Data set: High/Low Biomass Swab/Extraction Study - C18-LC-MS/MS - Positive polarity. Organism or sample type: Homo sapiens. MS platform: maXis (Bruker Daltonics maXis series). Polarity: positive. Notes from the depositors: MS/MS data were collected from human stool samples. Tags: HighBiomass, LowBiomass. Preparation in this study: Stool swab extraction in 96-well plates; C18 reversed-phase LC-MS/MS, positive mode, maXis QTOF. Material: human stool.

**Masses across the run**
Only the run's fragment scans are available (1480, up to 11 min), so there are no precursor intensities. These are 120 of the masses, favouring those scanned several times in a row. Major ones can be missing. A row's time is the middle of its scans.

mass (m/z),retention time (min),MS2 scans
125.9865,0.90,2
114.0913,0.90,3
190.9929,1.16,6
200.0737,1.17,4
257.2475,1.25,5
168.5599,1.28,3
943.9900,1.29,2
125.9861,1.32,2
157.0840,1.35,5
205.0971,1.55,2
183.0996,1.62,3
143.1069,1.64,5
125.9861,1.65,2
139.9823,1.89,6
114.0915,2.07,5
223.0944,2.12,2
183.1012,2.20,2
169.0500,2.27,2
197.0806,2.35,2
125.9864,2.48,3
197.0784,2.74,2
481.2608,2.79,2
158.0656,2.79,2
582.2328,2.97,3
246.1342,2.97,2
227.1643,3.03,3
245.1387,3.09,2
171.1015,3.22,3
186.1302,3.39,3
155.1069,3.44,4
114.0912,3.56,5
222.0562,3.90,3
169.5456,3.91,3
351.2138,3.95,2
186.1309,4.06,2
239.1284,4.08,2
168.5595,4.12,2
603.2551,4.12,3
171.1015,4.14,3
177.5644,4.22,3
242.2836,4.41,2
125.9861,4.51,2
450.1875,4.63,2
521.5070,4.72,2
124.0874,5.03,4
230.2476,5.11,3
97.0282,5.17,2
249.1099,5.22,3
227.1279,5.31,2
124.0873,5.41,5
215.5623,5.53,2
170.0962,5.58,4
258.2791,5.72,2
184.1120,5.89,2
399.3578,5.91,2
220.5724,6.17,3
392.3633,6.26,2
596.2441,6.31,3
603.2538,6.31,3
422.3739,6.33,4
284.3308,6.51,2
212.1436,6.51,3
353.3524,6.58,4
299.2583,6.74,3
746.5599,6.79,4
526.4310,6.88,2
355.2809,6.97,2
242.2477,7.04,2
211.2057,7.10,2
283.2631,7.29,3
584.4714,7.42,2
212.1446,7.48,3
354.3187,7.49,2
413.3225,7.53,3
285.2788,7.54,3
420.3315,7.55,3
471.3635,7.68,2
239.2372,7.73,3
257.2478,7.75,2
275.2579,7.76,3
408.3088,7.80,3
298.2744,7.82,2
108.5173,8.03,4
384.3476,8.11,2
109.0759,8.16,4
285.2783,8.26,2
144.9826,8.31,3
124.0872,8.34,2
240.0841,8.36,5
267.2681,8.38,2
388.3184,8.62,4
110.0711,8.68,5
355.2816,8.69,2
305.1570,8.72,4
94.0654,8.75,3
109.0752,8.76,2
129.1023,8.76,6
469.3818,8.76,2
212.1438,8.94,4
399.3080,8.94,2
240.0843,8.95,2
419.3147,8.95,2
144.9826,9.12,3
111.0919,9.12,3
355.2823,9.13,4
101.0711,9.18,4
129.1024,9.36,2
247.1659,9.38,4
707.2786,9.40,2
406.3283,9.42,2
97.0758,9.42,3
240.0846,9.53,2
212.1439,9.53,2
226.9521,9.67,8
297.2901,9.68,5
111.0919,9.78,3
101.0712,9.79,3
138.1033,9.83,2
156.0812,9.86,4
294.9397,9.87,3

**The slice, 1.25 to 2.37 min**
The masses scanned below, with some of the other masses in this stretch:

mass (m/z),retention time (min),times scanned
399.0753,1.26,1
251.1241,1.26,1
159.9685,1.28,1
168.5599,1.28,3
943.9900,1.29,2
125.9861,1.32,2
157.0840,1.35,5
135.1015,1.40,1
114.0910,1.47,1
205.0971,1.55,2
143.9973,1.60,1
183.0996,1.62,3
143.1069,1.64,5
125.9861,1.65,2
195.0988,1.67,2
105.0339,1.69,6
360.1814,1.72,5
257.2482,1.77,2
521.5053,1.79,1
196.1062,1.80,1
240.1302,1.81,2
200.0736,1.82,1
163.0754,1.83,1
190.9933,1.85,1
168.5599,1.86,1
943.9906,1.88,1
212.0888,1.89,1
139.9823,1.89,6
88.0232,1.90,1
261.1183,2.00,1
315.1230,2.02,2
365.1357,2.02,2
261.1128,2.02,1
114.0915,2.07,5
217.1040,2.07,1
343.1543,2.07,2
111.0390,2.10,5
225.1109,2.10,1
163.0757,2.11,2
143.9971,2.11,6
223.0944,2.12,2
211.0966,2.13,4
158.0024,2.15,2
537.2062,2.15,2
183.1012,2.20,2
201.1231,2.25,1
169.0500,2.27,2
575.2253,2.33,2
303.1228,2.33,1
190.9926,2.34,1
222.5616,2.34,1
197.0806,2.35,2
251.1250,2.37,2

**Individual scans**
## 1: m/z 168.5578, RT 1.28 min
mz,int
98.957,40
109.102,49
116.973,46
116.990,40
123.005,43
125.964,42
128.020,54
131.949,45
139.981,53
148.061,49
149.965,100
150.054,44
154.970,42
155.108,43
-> Unknown.

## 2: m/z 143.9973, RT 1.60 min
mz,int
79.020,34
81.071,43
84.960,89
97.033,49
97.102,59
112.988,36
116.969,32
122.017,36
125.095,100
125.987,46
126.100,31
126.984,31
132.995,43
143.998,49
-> Neutral losses: H2O to 125.987.

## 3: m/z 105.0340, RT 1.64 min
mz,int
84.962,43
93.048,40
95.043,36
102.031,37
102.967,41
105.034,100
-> Ion formula probably C7H5O+. This scan alone may not settle the call. Some main peaks are unassigned, so the spectrum may be mixed.

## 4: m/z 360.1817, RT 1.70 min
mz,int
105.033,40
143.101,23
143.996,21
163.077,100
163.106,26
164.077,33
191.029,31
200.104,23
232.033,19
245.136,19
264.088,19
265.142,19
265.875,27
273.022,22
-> Ion formula probably C20H26NO5+. Some main peaks are unassigned, so the spectrum may be mixed.

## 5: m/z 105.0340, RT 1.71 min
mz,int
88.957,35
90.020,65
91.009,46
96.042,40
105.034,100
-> Ion formula probably C7H5O+. This scan alone may not settle the call. Some main peaks are unassigned, so the spectrum may be mixed.

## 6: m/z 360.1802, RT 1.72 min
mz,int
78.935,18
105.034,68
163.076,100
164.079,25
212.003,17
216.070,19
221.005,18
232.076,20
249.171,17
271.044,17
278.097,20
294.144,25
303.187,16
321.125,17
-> Ion formula probably C20H26NO5+. This scan alone may not settle the call. Some main peaks are unassigned, so the spectrum may be mixed.

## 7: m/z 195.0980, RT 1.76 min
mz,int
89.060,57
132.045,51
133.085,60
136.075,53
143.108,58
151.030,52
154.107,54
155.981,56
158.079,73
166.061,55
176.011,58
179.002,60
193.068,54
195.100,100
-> Ion formula probably C9H16NaO3+. Another ion of the same compound would help confirm this. Some main peaks are unassigned, so the spectrum may be mixed.

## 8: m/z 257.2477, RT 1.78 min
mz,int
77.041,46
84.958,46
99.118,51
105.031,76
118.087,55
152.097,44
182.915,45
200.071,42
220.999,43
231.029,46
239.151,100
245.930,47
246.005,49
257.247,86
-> Ion formula probably C16H33O2+. This scan alone may not settle the call. Some main peaks are unassigned, so the spectrum may be mixed.

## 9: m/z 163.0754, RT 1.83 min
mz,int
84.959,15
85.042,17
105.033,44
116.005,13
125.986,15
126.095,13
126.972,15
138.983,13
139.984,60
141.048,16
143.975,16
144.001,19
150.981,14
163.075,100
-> Ion formula probably C10H11O2+. This scan alone may not settle the call. Some main peaks are unassigned, so the spectrum may be mixed.

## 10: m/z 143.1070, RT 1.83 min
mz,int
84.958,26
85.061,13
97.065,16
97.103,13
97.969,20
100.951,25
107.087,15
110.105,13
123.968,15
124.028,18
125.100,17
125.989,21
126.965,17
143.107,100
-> Ion formula C8H15O2+; adduct and structure open.

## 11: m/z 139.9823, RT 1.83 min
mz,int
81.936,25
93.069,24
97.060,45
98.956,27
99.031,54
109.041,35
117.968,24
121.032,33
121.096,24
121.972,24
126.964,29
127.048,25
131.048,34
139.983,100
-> Neutral losses: H2O to 121.972.

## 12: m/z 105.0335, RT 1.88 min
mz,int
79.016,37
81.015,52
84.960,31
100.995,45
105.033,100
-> Ion formula probably C7H5O+. This scan alone may not settle the call. Some main peaks are unassigned, so the spectrum may be mixed.

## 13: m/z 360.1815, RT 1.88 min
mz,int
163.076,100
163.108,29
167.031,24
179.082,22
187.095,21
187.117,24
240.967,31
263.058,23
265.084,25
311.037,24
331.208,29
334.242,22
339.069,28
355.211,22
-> Ion formula probably C20H26NO5+. Some main peaks are unassigned, so the spectrum may be mixed.

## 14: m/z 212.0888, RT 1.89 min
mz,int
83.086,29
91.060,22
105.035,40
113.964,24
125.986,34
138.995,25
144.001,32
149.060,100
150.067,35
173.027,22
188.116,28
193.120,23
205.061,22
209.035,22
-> Ion formula probably C8H15NNaO4+. Another ion of the same compound would help confirm this. Some main peaks are unassigned, so the spectrum may be mixed.

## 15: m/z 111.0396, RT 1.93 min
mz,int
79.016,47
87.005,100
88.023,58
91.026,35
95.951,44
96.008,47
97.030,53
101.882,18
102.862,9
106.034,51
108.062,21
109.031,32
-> No confident match or formula.

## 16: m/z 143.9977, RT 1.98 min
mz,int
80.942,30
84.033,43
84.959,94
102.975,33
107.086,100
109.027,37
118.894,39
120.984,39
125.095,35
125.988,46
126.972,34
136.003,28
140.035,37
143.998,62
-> Likely inorganic or metal-containing ion. This scan alone may not settle the call.

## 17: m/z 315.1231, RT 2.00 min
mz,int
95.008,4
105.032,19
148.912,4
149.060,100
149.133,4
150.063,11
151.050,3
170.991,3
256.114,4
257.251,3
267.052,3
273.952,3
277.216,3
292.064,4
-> Tentatively Diethylene glycol dibenzoate, O=C(OCCOCCOC(=O)c1ccccc1)c1ccccc1 (C18H18O5, [M+H]+). This scan alone may not settle the call.
Structure candidates for C18H18O5 [M+H]+, most likely first: Diethylene glycol dibenzoate, O=C(OCCOCCOC(=O)c1ccccc1)c1ccccc1 (0.59); something else (0.41)
Peak assignments: 149.060 C9H9O2+; 105.032 C7H5O+

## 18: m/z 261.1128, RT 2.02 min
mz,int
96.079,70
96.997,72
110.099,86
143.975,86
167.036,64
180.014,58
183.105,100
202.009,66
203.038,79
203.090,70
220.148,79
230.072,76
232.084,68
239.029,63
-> Ion formula probably C13H18NaO4+. Another ion of the same compound would help confirm this.

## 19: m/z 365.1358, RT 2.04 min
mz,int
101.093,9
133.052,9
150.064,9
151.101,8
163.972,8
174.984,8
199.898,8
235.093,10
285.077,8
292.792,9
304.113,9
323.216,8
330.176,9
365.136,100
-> Ion formula C20H22NaO5+; adduct and structure open. Another ion of the same compound would help confirm this.

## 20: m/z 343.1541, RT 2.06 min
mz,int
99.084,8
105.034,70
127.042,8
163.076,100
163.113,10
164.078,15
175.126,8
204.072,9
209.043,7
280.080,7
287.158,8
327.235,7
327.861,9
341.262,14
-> Likely Di(propylene glycol) dibenzoate, CC(COCC(C)OC(=O)c1ccccc1)OC(=O)c1ccccc1 or a close isomer (C20H22O5, [M+H]+). Class: Benzene and substituted derivatives.
Structure candidates for C20H22O5 [M+H]+, most likely first: Di(propylene glycol) dibenzoate, CC(COCC(C)OC(=O)c1ccccc1)OC(=O)c1ccccc1 (0.43); 2-(2-benzoyloxypropoxy)propyl benzoate, CC(COC(=O)c1ccccc1)OCC(C)OC(=O)c1ccccc1 (0.10); 3-(3-benzoyloxypropoxy)propyl benzoate, O=C(OCCCOCCCOC(=O)c1ccccc1)c1ccccc1 (0.09); 3-(2-benzoyloxypropoxy)propyl benzoate, CC(COCCCOC(=O)c1ccccc1)OC(=O)c1ccccc1 (0.03); something else (0.35)
Peak assignments: 209.043 C10H9O5+; 163.113 C11H15O+; 163.076 C10H11O2+; 105.034 C7H5O+

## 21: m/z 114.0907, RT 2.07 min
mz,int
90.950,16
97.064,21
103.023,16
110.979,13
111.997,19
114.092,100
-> Ion formula probably C6H12NO+. This scan alone may not settle the call.

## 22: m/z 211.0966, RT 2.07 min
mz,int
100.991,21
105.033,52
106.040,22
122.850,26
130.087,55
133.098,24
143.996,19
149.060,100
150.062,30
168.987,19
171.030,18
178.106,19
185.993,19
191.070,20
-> Ion C11H15O4+, likely [M+H]+ of C11H14O4; structure open. Some main peaks are unassigned, so the spectrum may be mixed.

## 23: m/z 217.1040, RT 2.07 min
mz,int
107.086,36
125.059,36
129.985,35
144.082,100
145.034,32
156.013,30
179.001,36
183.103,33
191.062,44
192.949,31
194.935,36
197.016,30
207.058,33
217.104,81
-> By mass alone: 107.086 C8H11+.

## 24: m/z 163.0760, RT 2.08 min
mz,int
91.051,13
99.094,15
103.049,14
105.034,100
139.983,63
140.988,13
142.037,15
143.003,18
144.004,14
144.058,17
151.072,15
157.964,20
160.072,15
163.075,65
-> Ion formula probably C10H11O2+. May be an in-source fragment. Some main peaks are unassigned, so the spectrum may be mixed.

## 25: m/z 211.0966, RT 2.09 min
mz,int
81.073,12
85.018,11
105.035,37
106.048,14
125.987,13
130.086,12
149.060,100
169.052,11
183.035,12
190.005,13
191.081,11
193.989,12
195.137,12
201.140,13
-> Ion formula probably C11H15O4+. Some main peaks are unassigned, so the spectrum may be mixed.

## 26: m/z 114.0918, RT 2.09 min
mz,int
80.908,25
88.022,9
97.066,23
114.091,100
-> Ion formula C6H12NO+; adduct and structure open.

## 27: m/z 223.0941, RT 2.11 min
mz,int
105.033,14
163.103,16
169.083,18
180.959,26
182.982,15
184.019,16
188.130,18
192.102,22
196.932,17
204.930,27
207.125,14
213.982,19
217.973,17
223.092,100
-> Ion formula C10H16NaO4+; adduct and structure open. Another ion of the same compound would help confirm this. Some main peaks are unassigned, so the spectrum may be mixed.

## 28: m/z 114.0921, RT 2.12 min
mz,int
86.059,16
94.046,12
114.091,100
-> Ion C6H12NO+, likely [M+H]+ of C6H11NO; structure open.
Structure candidates for C6H11NO [M+H]+, most likely first: 1-Ethyl-2-pyrrolidinone, CCN1CCCC1=O (0.10); something else (0.90)
Peak assignments: 114.091 C6H12NO+ (precursor); 86.059 C4H8NO+

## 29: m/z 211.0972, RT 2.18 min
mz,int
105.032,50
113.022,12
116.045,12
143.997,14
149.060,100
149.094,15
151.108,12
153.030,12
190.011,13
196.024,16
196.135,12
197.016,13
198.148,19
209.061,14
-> Ion C11H15O4+, likely [M+H]+ of C11H14O4; structure open.

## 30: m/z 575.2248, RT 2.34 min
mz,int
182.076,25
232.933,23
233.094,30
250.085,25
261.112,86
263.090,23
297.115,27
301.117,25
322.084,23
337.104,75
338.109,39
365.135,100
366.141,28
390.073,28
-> Formula candidates: C28H35N2O11+ 0.10.

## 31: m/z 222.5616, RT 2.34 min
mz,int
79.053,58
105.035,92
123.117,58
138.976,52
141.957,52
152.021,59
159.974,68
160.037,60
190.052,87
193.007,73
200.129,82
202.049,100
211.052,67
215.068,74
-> Not annotated.

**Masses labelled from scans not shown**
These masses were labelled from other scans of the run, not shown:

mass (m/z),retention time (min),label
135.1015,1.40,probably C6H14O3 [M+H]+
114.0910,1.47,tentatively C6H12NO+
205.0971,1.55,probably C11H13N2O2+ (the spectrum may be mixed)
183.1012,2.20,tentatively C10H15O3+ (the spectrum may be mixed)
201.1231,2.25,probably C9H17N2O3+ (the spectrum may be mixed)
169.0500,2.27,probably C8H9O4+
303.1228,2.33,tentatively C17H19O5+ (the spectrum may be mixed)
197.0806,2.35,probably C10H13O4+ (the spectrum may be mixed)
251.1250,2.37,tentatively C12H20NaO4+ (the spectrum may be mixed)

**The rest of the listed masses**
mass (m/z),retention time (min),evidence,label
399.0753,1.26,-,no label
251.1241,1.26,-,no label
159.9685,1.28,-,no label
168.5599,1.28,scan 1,no label
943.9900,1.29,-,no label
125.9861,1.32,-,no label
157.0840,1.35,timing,probably [M+Na]+ of the molecule that gives 135.1015 (C6H14O3)
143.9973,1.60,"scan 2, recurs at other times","no label (perhaps background, or a peak's tail)"
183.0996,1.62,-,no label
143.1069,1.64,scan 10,probably C8H15O2+
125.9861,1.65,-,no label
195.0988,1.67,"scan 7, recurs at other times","tentatively C9H16NaO3+ (the spectrum may be mixed) (perhaps background, or a peak's tail)"
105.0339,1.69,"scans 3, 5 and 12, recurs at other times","tentatively C7H5O+ (the spectrum may be mixed) (perhaps background, or a peak's tail)"
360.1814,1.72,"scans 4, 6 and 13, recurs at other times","tentatively C20H26NO5+ (the spectrum may be mixed) (perhaps background, or a peak's tail)"
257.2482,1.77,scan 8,tentatively C16H33O2+ (the spectrum may be mixed)
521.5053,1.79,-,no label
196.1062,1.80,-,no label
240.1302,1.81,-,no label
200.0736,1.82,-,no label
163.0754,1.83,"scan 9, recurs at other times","tentatively C10H11O2+ (the spectrum may be mixed) (perhaps background, or a peak's tail)"
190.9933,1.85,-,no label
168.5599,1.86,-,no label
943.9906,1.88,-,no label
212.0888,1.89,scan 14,tentatively C8H15NNaO4+ (the spectrum may be mixed)
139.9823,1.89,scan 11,no label
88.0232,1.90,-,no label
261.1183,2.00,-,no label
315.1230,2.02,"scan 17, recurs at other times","tentatively Diethylene glycol dibenzoate, C18H18O5 [M+H]+, usually a lab contaminant (perhaps background, or a peak's tail)"
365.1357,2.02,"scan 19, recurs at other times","probably C20H22NaO5+ (perhaps background, or a peak's tail)"
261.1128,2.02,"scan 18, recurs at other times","tentatively C13H18NaO4+ (perhaps background, or a peak's tail)"
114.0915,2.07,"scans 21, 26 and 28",probably C6H11NO [M+H]+
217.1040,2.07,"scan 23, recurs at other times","no label (perhaps background, or a peak's tail)"
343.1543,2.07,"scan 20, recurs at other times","likely Di(propylene glycol) dibenzoate or an isomer, C20H22O5 [M+H]+, usually a lab contaminant (perhaps background, or a peak's tail)"
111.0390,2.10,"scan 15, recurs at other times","no label (perhaps background, or a peak's tail)"
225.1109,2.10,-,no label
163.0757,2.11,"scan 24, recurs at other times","tentatively C10H11O2+ (the spectrum may be mixed) (perhaps background, or a peak's tail)"
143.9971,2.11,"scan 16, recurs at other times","probably an inorganic or metal-containing ion (perhaps background, or a peak's tail)"
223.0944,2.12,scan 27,probably C10H16NaO4+ (the spectrum may be mixed)
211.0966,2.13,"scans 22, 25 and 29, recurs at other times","probably C11H14O4 [M+H]+ (the spectrum may be mixed) (perhaps background, or a peak's tail)"
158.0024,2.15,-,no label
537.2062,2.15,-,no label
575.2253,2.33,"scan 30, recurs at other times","no label (perhaps background, or a peak's tail)"
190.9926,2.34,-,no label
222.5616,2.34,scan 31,no label

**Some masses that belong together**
- At 1.40 min, 2 masses probably come from one molecule, C6H14O3: 135.1015 [M+H]+ and 157.0840 [M+Na]+.